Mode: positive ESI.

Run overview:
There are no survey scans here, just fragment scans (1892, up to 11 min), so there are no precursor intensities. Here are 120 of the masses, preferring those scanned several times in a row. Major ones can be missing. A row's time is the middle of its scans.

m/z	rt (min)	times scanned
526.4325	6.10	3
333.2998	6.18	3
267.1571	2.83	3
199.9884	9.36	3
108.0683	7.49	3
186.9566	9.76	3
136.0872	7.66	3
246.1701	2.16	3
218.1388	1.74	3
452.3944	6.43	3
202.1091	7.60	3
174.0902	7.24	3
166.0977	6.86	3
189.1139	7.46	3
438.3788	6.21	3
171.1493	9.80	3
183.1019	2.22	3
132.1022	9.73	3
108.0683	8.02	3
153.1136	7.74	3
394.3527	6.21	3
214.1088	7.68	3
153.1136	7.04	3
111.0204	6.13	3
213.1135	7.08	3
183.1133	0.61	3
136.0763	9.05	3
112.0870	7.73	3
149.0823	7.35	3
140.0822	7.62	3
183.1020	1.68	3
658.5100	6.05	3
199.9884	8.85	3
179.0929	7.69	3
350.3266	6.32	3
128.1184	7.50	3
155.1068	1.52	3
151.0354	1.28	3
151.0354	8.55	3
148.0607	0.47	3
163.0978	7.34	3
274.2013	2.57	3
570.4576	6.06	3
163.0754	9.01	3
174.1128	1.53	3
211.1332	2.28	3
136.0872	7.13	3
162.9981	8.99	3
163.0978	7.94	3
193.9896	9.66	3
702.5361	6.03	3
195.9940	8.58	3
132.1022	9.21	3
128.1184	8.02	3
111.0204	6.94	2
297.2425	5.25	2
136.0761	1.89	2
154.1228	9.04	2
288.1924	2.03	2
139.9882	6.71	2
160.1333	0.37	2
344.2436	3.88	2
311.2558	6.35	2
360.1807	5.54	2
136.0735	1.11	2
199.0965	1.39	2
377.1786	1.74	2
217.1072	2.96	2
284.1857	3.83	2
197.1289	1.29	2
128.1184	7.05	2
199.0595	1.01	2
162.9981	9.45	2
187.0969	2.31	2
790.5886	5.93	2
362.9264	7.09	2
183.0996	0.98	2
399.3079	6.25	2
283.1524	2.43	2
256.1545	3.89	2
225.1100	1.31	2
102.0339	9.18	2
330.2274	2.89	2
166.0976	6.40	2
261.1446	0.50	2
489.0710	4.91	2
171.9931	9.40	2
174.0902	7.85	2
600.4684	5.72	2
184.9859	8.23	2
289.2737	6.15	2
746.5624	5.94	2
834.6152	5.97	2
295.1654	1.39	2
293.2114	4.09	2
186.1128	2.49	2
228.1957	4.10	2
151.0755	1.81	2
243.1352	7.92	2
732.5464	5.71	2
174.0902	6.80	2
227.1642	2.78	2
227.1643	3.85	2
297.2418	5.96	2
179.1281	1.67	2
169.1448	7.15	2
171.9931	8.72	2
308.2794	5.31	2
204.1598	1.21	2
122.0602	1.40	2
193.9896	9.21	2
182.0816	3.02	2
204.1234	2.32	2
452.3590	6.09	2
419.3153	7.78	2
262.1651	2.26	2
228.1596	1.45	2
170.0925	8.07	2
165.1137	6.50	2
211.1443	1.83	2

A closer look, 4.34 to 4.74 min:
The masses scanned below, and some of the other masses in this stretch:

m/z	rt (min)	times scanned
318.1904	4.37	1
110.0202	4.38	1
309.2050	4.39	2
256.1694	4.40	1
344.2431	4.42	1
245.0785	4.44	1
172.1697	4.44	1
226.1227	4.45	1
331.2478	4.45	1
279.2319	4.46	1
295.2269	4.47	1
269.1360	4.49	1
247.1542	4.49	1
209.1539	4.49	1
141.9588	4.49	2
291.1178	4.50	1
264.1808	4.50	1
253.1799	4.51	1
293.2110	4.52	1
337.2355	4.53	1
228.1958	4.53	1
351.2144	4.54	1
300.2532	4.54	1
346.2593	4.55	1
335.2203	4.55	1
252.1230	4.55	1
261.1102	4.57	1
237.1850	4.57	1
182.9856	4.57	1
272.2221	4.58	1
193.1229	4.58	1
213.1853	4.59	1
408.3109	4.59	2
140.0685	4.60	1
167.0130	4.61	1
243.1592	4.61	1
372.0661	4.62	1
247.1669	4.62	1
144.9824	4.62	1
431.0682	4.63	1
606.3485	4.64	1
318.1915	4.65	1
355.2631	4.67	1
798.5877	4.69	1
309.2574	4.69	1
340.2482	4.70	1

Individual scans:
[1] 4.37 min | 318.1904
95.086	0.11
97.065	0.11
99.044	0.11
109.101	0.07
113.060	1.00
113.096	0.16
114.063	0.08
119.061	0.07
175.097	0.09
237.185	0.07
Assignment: C15H28NO6+; most likely C15H24O6 as [M+NH4]+. No structure assigned. A better scan would help confirm this.
Chance of each structure for C15H24O6 [M+NH4]+:
2-[2-(2-prop-2-enoyloxypropoxy)propoxy]propyl prop-2-enoate, C=CC(=O)OCC(C)OCC(C)OCC(C)OC(=O)C=C (12%)
C=C(C)C(=O)OCCOCCCOCCOC(=O)C(=C)C (9%)
3-[3-(3-prop-2-enoyloxypropoxy)propoxy]propyl prop-2-enoate, C=CC(=O)OCCCOCCCOCCCOC(=O)C=C (4%)
C=CC(=O)OC(C)COCC(C)OCC(C)OC(=O)C=C (3%)
none of these (72%)
Peak formulas, by exact mass:
95.086: C7H11+
97.065: C6H9O+
99.044: C5H7O2+
109.101: C8H13+
113.060: C6H9O2+
113.096: C7H13O+
175.097: C8H15O4+

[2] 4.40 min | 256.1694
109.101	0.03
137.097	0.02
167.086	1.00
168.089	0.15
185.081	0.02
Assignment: Composition C17H22NO+; not identified further.
Peak formulas, by exact mass:
167.086: C13H11+ loss of C4H11NO

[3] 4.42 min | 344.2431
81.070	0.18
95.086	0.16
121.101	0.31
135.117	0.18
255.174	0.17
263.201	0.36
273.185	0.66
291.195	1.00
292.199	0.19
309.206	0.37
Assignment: C18H34NO5+; most likely C18H30O5 as [M+NH4]+. No structure assigned.
Peak formulas, by exact mass:
81.070: C6H9+
95.086: C7H11+
121.101: C9H13+
135.117: C10H15+
255.174: C18H23O+
263.201: C17H27O2+
273.185: C18H25O2+
291.195: C18H27O3+ loss of 2 H2O + NH3
309.206: C18H29O4+ loss of H2O + NH3

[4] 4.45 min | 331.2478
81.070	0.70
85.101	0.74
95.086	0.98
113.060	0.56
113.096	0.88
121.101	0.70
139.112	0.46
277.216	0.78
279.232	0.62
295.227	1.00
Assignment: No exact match. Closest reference: FA 18:1;O2 ([M+H]+ 315.2530), shifted by +15.9949 (+O). So [M+H]+ of C18H34O5. The scaffold is a hypothesis.
Peak formulas, by exact mass:
81.070: C6H9+
85.101: C6H13+
95.086: C7H11+
113.096: C7H13O+
121.101: C9H13+
139.112: C9H15O+
277.216: C18H29O2+ loss of 3 H2O
295.227: C18H31O3+ loss of 2 H2O

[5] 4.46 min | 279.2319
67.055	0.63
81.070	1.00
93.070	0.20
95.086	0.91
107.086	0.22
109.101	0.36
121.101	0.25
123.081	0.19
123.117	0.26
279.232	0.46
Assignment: Composition C18H31O2+; not identified further. Likely class: Fatty Acyls.
Peak formulas, by exact mass:
67.055: C5H7+
81.070: C6H9+
93.070: C7H9+
95.086: C7H11+
107.086: C8H11+
109.101: C8H13+
121.101: C9H13+
123.081: C8H11O+
123.117: C9H15+
279.232: C18H31O2+ (precursor)

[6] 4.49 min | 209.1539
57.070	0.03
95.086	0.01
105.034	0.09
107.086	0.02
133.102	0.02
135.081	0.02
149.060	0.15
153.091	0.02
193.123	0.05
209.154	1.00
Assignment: Best ion formula, uncertain: C13H21O2+.
Peak formulas, by exact mass:
57.070: C4H9+
95.086: C7H11+
105.034: C7H5O+
107.086: C8H11+
133.102: C10H13+ loss of C3H8O2
135.081: C9H11O+ loss of C4H10O
153.091: C9H13O2+ loss of C4H8
193.123: C12H17O2+ loss of CH4
209.154: C13H21O2+ (precursor)

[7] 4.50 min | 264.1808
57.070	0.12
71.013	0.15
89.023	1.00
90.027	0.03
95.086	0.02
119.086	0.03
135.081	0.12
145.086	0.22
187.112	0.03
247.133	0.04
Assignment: Likely dibutyl (s)-malate, CCCCOC(=O)CC(O)C(=O)OCCCC (C12H22O5, [M+NH4]+).
Chance of each structure for C12H22O5 [M+NH4]+:
dibutyl (s)-malate, CCCCOC(=O)CC(O)C(=O)OCCCC (71%)
none of these (29%)
Peak formulas, by exact mass:
57.070: C4H9+ (*CCCC)
71.013: C3H3O2+
89.023: C3H5O3+
135.081: C9H11O+
145.086: C7H13O3+

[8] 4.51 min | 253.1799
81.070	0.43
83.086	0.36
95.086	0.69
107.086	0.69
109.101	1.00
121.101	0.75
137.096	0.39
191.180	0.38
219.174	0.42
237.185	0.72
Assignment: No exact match. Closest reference: 5-hydroxyculmorin, CC1(C)C(O)CCC2(C)C3C(O)CC2(C)C(O)C31 ([M+H-H2O]+ 237.1849), shifted by +15.9949 (+O). That gives C15H25O3+. The scaffold is a hypothesis.
Peak formulas, by exact mass:
81.070: C6H9+
83.086: C6H11+
95.086: C7H11+
107.086: C8H11+
109.101: C8H13+
121.101: C9H13+
137.096: C9H13O+
191.180: C14H23+ loss of CH2O3

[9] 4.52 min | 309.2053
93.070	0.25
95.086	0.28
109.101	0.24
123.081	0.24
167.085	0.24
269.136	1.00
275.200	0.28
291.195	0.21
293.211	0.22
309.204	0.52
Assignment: Comes out with scan 3, and together they fit one molecule, C18H30O5, as [M+NH4]+ there and [M+H-H2O]+ here. From this scan alone: Mass differences fit H2O to 291.195. By mass alone: 123.081 C8H11O+, 109.101 C8H13+, 95.086 C7H11+, 93.070 C7H9+.

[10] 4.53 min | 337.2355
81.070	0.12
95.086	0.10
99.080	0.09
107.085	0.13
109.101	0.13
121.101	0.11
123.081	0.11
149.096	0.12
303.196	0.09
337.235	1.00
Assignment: Best ion formula, uncertain: C18H34NaO4+. A better scan would help confirm this.
Peak formulas, by exact mass:
81.070: C6H9+
95.086: C7H11+
99.080: C6H11O+
107.085: C8H11+
109.101: C8H13+
121.101: C9H13+
123.081: C8H11O+
149.096: C10H13O+
337.235: C18H34NaO4+ (precursor)

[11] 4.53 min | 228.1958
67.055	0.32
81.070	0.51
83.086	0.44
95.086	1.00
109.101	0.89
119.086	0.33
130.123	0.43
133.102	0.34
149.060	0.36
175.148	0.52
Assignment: Composition C13H26NO2+; not identified further.
Peak formulas, by exact mass:
67.055: C5H7+
81.070: C6H9+
83.086: C6H11+
95.086: C7H11+
109.101: C8H13+
119.086: C9H11+
130.123: C7H16NO+ loss of C6H10O
133.102: C10H13+
175.148: C13H19+ loss of 2 H2O + NH3

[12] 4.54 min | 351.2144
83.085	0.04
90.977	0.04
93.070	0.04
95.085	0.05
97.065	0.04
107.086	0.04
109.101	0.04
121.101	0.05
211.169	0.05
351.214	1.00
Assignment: C18H32NaO5+; most likely C18H32O5 as [M+Na]+. No structure assigned. A better scan would help confirm this.
Peak formulas, by exact mass:
83.085: C6H11+
93.070: C7H9+
95.085: C7H11+
97.065: C6H9O+
107.086: C8H11+
109.101: C8H13+
121.101: C9H13+
211.169: C13H23O2+
351.214: C18H32NaO5+ (precursor)

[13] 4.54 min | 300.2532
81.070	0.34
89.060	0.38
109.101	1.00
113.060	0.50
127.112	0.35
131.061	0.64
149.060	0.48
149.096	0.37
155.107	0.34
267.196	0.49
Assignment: Best ion formula, uncertain: C17H34NO3+.
Peak formulas, by exact mass:
81.070: C6H9+
109.101: C8H13+
113.060: C6H9O2+
127.112: C8H15O+
149.096: C10H13O+
155.107: C9H15O2+

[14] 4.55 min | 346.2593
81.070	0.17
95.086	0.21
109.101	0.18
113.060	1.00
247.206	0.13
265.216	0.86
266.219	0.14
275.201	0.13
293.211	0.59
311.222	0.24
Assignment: Elutes with scan 12, and the two masses fit one molecule, C18H32O5, as [M+Na]+ there and [M+NH4]+ here. That would make the ion C18H36NO5+.
Peak formulas, by exact mass:
81.070: C6H9+
95.086: C7H11+
109.101: C8H13+
113.060: C6H9O2+
247.206: C17H27O+
265.216: C17H29O2+
275.201: C18H27O2+
293.211: C18H29O3+ loss of 2 H2O + NH3
311.222: C18H31O4+ loss of H2O + NH3

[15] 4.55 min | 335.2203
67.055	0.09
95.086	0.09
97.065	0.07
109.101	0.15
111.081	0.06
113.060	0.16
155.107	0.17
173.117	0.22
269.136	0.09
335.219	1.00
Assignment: C18H32NaO4+; most likely C18H32O4 as [M+Na]+. No structure assigned.
Peak formulas, by exact mass:
67.055: C5H7+
95.086: C7H11+
97.065: C6H9O+
109.101: C8H13+
111.081: C7H11O+
113.060: C6H9O2+
155.107: C9H15O2+
173.117: C9H17O3+
335.219: C18H32NaO4+ (precursor)

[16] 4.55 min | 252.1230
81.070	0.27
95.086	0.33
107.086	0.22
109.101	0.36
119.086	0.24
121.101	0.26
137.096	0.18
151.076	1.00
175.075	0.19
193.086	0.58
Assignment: C13H18NO4+; most likely C13H14O4 as [M+NH4]+. No structure assigned.
Peak formulas, by exact mass:
81.070: C6H9+
95.086: C7H11+
107.086: C8H11+
109.101: C8H13+
119.086: C9H11+
121.101: C9H13+
137.096: C9H13O+
151.076: C9H11O2+
175.075: C11H11O2+ loss of C2H7NO2
193.086: C11H13O3+ loss of C2H5NO

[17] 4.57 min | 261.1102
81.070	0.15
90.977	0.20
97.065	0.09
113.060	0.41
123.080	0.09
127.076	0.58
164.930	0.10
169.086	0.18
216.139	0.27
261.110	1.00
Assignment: By mass alone: 127.076 C7H11O2+, 113.060 C6H9O2+, 97.065 C6H9O+, 81.070 C6H9+.

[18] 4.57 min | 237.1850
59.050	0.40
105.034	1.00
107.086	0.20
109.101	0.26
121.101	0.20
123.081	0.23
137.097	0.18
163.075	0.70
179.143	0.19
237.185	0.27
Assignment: C15H25O2+; most likely C15H24O2 as [M+H]+. No structure assigned.
Peak formulas, by exact mass:
59.050: C3H7O+
105.034: C7H5O+
107.086: C8H11+
109.101: C8H13+
121.101: C9H13+
123.081: C8H11O+
137.097: C9H13O+
179.143: C12H19O+ loss of C3H6O
237.185: C15H25O2+ (precursor)

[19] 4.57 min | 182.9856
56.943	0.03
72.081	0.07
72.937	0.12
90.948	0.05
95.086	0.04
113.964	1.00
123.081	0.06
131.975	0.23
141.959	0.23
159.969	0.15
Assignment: Reads as inorganic or metal-containing ion.

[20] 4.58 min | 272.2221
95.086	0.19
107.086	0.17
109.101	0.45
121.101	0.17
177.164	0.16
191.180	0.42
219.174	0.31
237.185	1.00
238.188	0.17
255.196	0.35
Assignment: C15H30NO3+; most likely C15H26O3 as [M+NH4]+. No structure assigned.
Peak formulas, by exact mass:
95.086: C7H11+
107.086: C8H11+
109.101: C8H13+
121.101: C9H13+
177.164: C13H21+
191.180: C14H23+
219.174: C15H23O+ loss of 2 H2O + NH3
237.185: C15H25O2+ loss of H2O + NH3
255.196: C15H27O3+ loss of NH3

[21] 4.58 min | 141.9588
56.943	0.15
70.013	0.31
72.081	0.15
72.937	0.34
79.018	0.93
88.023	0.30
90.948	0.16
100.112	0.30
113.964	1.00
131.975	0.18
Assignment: Likely iron adduct ion: FeC3H4NO2+.

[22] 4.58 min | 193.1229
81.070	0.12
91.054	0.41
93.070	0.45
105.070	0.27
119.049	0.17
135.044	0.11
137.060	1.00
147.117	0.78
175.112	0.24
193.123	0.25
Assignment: [M+H]+ of C12H16O2; best candidate, uncertain: Senkyunolide A, CCCCC1OC(=O)C2=C1CCC=C2.
Chance of each structure for C12H16O2 [M+H]+:
Senkyunolide A, CCCCC1OC(=O)C2=C1CCC=C2 (58%)
none of these (42%)
Peak formulas, by exact mass:
81.070: C6H9+
91.054: C7H7+
93.070: C7H9+
105.070: C8H9+ loss of C4H8O2
119.049: C8H7O+ loss of C4H10O
135.044: C8H7O2+ loss of C4H10
137.060: C8H9O2+ loss of C4H8
147.117: C11H15+ loss of CH2O2
175.112: C12H15O+ loss of H2O
193.123: C12H17O2+ (precursor)

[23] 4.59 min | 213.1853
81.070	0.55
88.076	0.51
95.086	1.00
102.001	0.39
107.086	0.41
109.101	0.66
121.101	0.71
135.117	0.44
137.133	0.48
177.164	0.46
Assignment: C13H25O2+; most likely C13H24O2 as [M+H]+. No structure assigned.
Peak formulas, by exact mass:
81.070: C6H9+
95.086: C7H11+
107.086: C8H11+
109.101: C8H13+
135.117: C10H15+
137.133: C10H17+ loss of C3H8O2
177.164: C13H21+ loss of 2 H2O

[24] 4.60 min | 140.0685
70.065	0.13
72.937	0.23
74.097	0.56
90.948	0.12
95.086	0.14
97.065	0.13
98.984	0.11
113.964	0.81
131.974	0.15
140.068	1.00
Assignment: By mass alone: 70.065 C4H8N+. Commonly read as 70.065 (proline immonium), though other structures fit.

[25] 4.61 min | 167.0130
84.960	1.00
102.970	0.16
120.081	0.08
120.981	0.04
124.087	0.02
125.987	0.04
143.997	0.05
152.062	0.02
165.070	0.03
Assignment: Likely calcium adduct ion: CaC5H7N2O2+.

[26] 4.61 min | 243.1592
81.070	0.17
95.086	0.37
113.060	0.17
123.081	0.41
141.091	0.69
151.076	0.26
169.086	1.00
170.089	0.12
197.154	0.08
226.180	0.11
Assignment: C13H23O4+; most likely C13H22O4 as [M+H]+. No structure assigned.
Peak formulas, by exact mass:
81.070: C6H9+
95.086: C7H11+
113.060: C6H9O2+
123.081: C8H11O+
141.091: C8H13O2+
169.086: C9H13O3+ loss of C4H10O
197.154: C12H21O2+ loss of CH2O2

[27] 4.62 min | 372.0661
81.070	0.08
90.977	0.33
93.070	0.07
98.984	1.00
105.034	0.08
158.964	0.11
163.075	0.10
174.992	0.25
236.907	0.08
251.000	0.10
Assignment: Reads as inorganic or metal-containing ion.

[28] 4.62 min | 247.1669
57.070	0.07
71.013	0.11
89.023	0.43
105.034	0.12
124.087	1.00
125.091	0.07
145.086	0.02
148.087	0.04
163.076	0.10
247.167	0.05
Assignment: Composition C14H24NaO2+; not identified further. This ion alone may not settle the call.

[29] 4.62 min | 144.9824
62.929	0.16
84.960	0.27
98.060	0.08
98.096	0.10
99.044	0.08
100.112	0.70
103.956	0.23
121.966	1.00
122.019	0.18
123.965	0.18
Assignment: Reads as inorganic or metal-containing ion. A better scan would help confirm this.

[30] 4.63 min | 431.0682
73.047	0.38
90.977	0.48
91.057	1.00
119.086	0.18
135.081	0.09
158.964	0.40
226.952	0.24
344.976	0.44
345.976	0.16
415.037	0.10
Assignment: By mass alone: 135.081 C9H11O+, 119.086 C9H11+.

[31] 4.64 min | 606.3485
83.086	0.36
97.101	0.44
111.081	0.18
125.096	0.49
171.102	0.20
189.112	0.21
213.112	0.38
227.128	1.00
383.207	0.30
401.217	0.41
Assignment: Best ion formula, uncertain: C29H52NO12+.
Peak formulas, by exact mass:
83.086: C6H11+
97.101: C7H13+
111.081: C7H11O+
125.096: C8H13O+
171.102: C9H15O3+
189.112: C9H17O4+
213.112: C11H17O4+
227.128: C12H19O4+
383.207: C20H31O7+
401.217: C20H33O8+

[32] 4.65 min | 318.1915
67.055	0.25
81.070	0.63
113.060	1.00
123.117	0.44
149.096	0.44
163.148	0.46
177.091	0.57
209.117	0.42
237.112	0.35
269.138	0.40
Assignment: Best ion formula, uncertain: C15H28NO6+. A better scan would help confirm this.
Peak formulas, by exact mass:
67.055: C5H7+
81.070: C6H9+
113.060: C6H9O2+
123.117: C9H15+
149.096: C10H13O+
163.148: C12H19+
209.117: C12H17O3+
237.112: C13H17O4+
269.138: C14H21O5+

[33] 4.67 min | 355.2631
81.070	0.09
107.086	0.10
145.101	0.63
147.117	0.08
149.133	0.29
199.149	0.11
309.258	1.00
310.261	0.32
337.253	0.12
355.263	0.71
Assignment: Likely 12-Ketolithocholic acid, CC(CCC(=O)O)C1CCC2C3CCC4CC(O)CCC4(C)C3CC(=O)C12C (C24H38O4, [M+H-2H2O]+). Likely class: Steroids and steroid derivatives.
Chance of each structure for C24H38O4 [M+H-2H2O]+:
12-Ketolithocholic acid, CC(CCC(=O)O)C1CCC2C3CCC4CC(O)CCC4(C)C3CC(=O)C12C (71%)
none of these (29%)
Peak formulas, by exact mass:
81.070: C6H9+
107.086: C8H11+
145.101: C11H13+
147.117: C11H15+
149.133: C11H17+
199.149: C15H19+
309.258: C23H33+ loss of CH2O2
337.253: C24H33O+ loss of H2O
355.263: C24H35O2+ (precursor)

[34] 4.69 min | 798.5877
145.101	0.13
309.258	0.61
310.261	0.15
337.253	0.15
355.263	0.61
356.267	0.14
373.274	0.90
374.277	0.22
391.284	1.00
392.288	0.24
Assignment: Appears at about the same time as scan 33, and the two masses fit one molecule, C24H38O4, as [M+H-2H2O]+ there and [2M+NH4]+ here. Likely 12-Ketolithocholic acid, CC(CCC(=O)O)C1CCC2C3CCC4CC(O)CCC4(C)C3CC(=O)C12C or a close isomer (C24H38O4, [2M+NH4]+). This ion alone may not settle the call.
Peak formulas, by exact mass:
145.101: C11H13+
309.258: C23H33+
337.253: C24H33O+
355.263: C24H35O2+
373.274: C24H37O3+
391.284: C24H39O4+

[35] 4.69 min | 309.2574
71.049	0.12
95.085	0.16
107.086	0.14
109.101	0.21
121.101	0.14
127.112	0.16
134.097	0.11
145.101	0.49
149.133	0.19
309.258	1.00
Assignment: Best ion formula, uncertain: C23H33+. A better scan would help confirm this.
Peak formulas, by exact mass:
95.085: C7H11+
107.086: C8H11+
109.101: C8H13+
121.101: C9H13+
145.101: C11H13+
149.133: C11H17+
309.258: C23H33+ (precursor)

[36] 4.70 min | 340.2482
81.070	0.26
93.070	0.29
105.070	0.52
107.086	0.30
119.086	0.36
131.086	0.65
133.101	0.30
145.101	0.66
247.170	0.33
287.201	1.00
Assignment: C19H34NO4+; most likely C19H30O4 as [M+NH4]+. No structure assigned.
Peak formulas, by exact mass:
81.070: C6H9+
93.070: C7H9+
105.070: C8H9+
107.086: C8H11+
119.086: C9H11+
131.086: C10H11+
133.101: C10H13+
145.101: C11H13+
247.170: C16H23O2+
287.201: C19H27O2+ loss of 2 H2O + NH3

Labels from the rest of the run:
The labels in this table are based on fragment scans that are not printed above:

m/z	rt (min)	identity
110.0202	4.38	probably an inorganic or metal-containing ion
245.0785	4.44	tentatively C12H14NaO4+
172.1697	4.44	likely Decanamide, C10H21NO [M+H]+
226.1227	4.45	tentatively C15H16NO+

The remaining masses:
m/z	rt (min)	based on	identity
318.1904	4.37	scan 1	probably C15H24O6 [M+NH4]+
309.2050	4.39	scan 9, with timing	probably [M+H-H2O]+ of the molecule that gives 344.2431 (C18H30O5)
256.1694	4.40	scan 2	C17H22NO+
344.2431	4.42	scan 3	probably C18H30O5 [M+NH4]+
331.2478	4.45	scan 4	probably C18H34O5 [M+H]+
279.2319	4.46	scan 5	C18H31O2+
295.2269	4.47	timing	probably [M+H-2H2O]+ of the molecule that gives 331.2478 (C18H34O5)
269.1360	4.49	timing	probably [M+Na]+ of the molecule that gives 264.1808 (likely dibutyl (s)-malate), usually a lab contaminant
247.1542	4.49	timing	probably [M+H]+ of the molecule that gives 264.1808 (likely dibutyl (s)-malate), usually a lab contaminant
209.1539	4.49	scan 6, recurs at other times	tentatively C13H21O2+ (perhaps background, or a peak's tail)
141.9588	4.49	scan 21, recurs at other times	probably an iron adduct ion (perhaps background, or a peak's tail)
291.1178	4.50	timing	probably [M+2Na-H]+ of the molecule that gives 264.1808 (likely dibutyl (s)-malate), usually a lab contaminant
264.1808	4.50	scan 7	likely dibutyl (s)-malate, C12H22O5 [M+NH4]+, usually a lab contaminant
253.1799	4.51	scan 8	C15H25O3+
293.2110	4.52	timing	probably [M+H-2H2O]+ of the molecule that gives 346.2593 (C18H32O5)
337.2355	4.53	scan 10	tentatively C18H34NaO4+
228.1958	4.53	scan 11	C13H26NO2+
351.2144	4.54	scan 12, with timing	probably [M+Na]+ of the molecule that gives 346.2593 (C18H32O5)
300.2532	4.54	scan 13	tentatively C17H34NO3+
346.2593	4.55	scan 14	probably C18H32O5 [M+NH4]+
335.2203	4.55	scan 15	probably C18H32O4 [M+Na]+
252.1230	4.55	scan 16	probably C13H14O4 [M+NH4]+
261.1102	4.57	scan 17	unknown
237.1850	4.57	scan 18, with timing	probably [M+H-H2O]+ of the molecule that gives 272.2221 (C15H26O3)
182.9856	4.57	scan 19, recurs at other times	probably an inorganic or metal-containing ion (perhaps background, or a peak's tail)
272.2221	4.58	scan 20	probably C15H26O3 [M+NH4]+
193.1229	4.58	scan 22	tentatively Senkyunolide A, C12H16O2 [M+H]+
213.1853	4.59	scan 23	probably C13H24O2 [M+H]+
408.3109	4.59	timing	probably [M+NH4]+ of the molecule that gives 355.2631 (likely 12-Ketolithocholic acid)
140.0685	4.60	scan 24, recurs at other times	unknown (perhaps background, or a peak's tail)
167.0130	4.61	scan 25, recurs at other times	probably a calcium adduct ion (perhaps background, or a peak's tail)
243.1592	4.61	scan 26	probably C13H22O4 [M+H]+
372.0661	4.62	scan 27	probably an inorganic or metal-containing ion
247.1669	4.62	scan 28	probably C14H24NaO2+
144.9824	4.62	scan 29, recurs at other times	probably an inorganic or metal-containing ion (perhaps background, or a peak's tail)
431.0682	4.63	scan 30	unknown
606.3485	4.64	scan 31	tentatively C29H52NO12+
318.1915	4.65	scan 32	tentatively C15H28NO6+
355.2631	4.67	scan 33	likely 12-Ketolithocholic acid, C24H38O4 [M+H-2H2O]+
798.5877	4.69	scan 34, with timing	probably [2M+NH4]+ of the molecule that gives 355.2631 (likely 12-Ketolithocholic acid)
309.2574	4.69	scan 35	tentatively C23H33+
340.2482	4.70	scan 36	probably C19H30O4 [M+NH4]+

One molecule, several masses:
- At 4.42 min, 2 masses probably come from one molecule, C18H30O5: 344.2431 [M+NH4]+ and 309.2050 [M+H-H2O]+.
- At 4.45 min, 2 masses probably come from one molecule, C18H34O5: 331.2478 [M+H]+ and 295.2269 [M+H-2H2O]+.
- At 4.50 min, 4 masses probably come from one molecule, likely dibutyl (s)-malate (C12H22O5), usually a lab contaminant: 264.1808 [M+NH4]+, 247.1542 [M+H]+, 269.1360 [M+Na]+ and 291.1178 [M+2Na-H]+.
- At 4.55 min, 3 masses probably come from one molecule, C18H32O5: 346.2593 [M+NH4]+, 351.2144 [M+Na]+ and 293.2110 [M+H-2H2O]+.
- At 4.58 min, 2 masses probably come from one molecule, C15H26O3: 272.2221 [M+NH4]+ and 237.1850 [M+H-H2O]+.
- At 4.67 min, 3 masses probably come from one molecule, likely 12-Ketolithocholic acid (C24H38O4): 355.2631 [M+H-2H2O]+, 408.3109 [M+NH4]+ and 798.5877 [2M+NH4]+.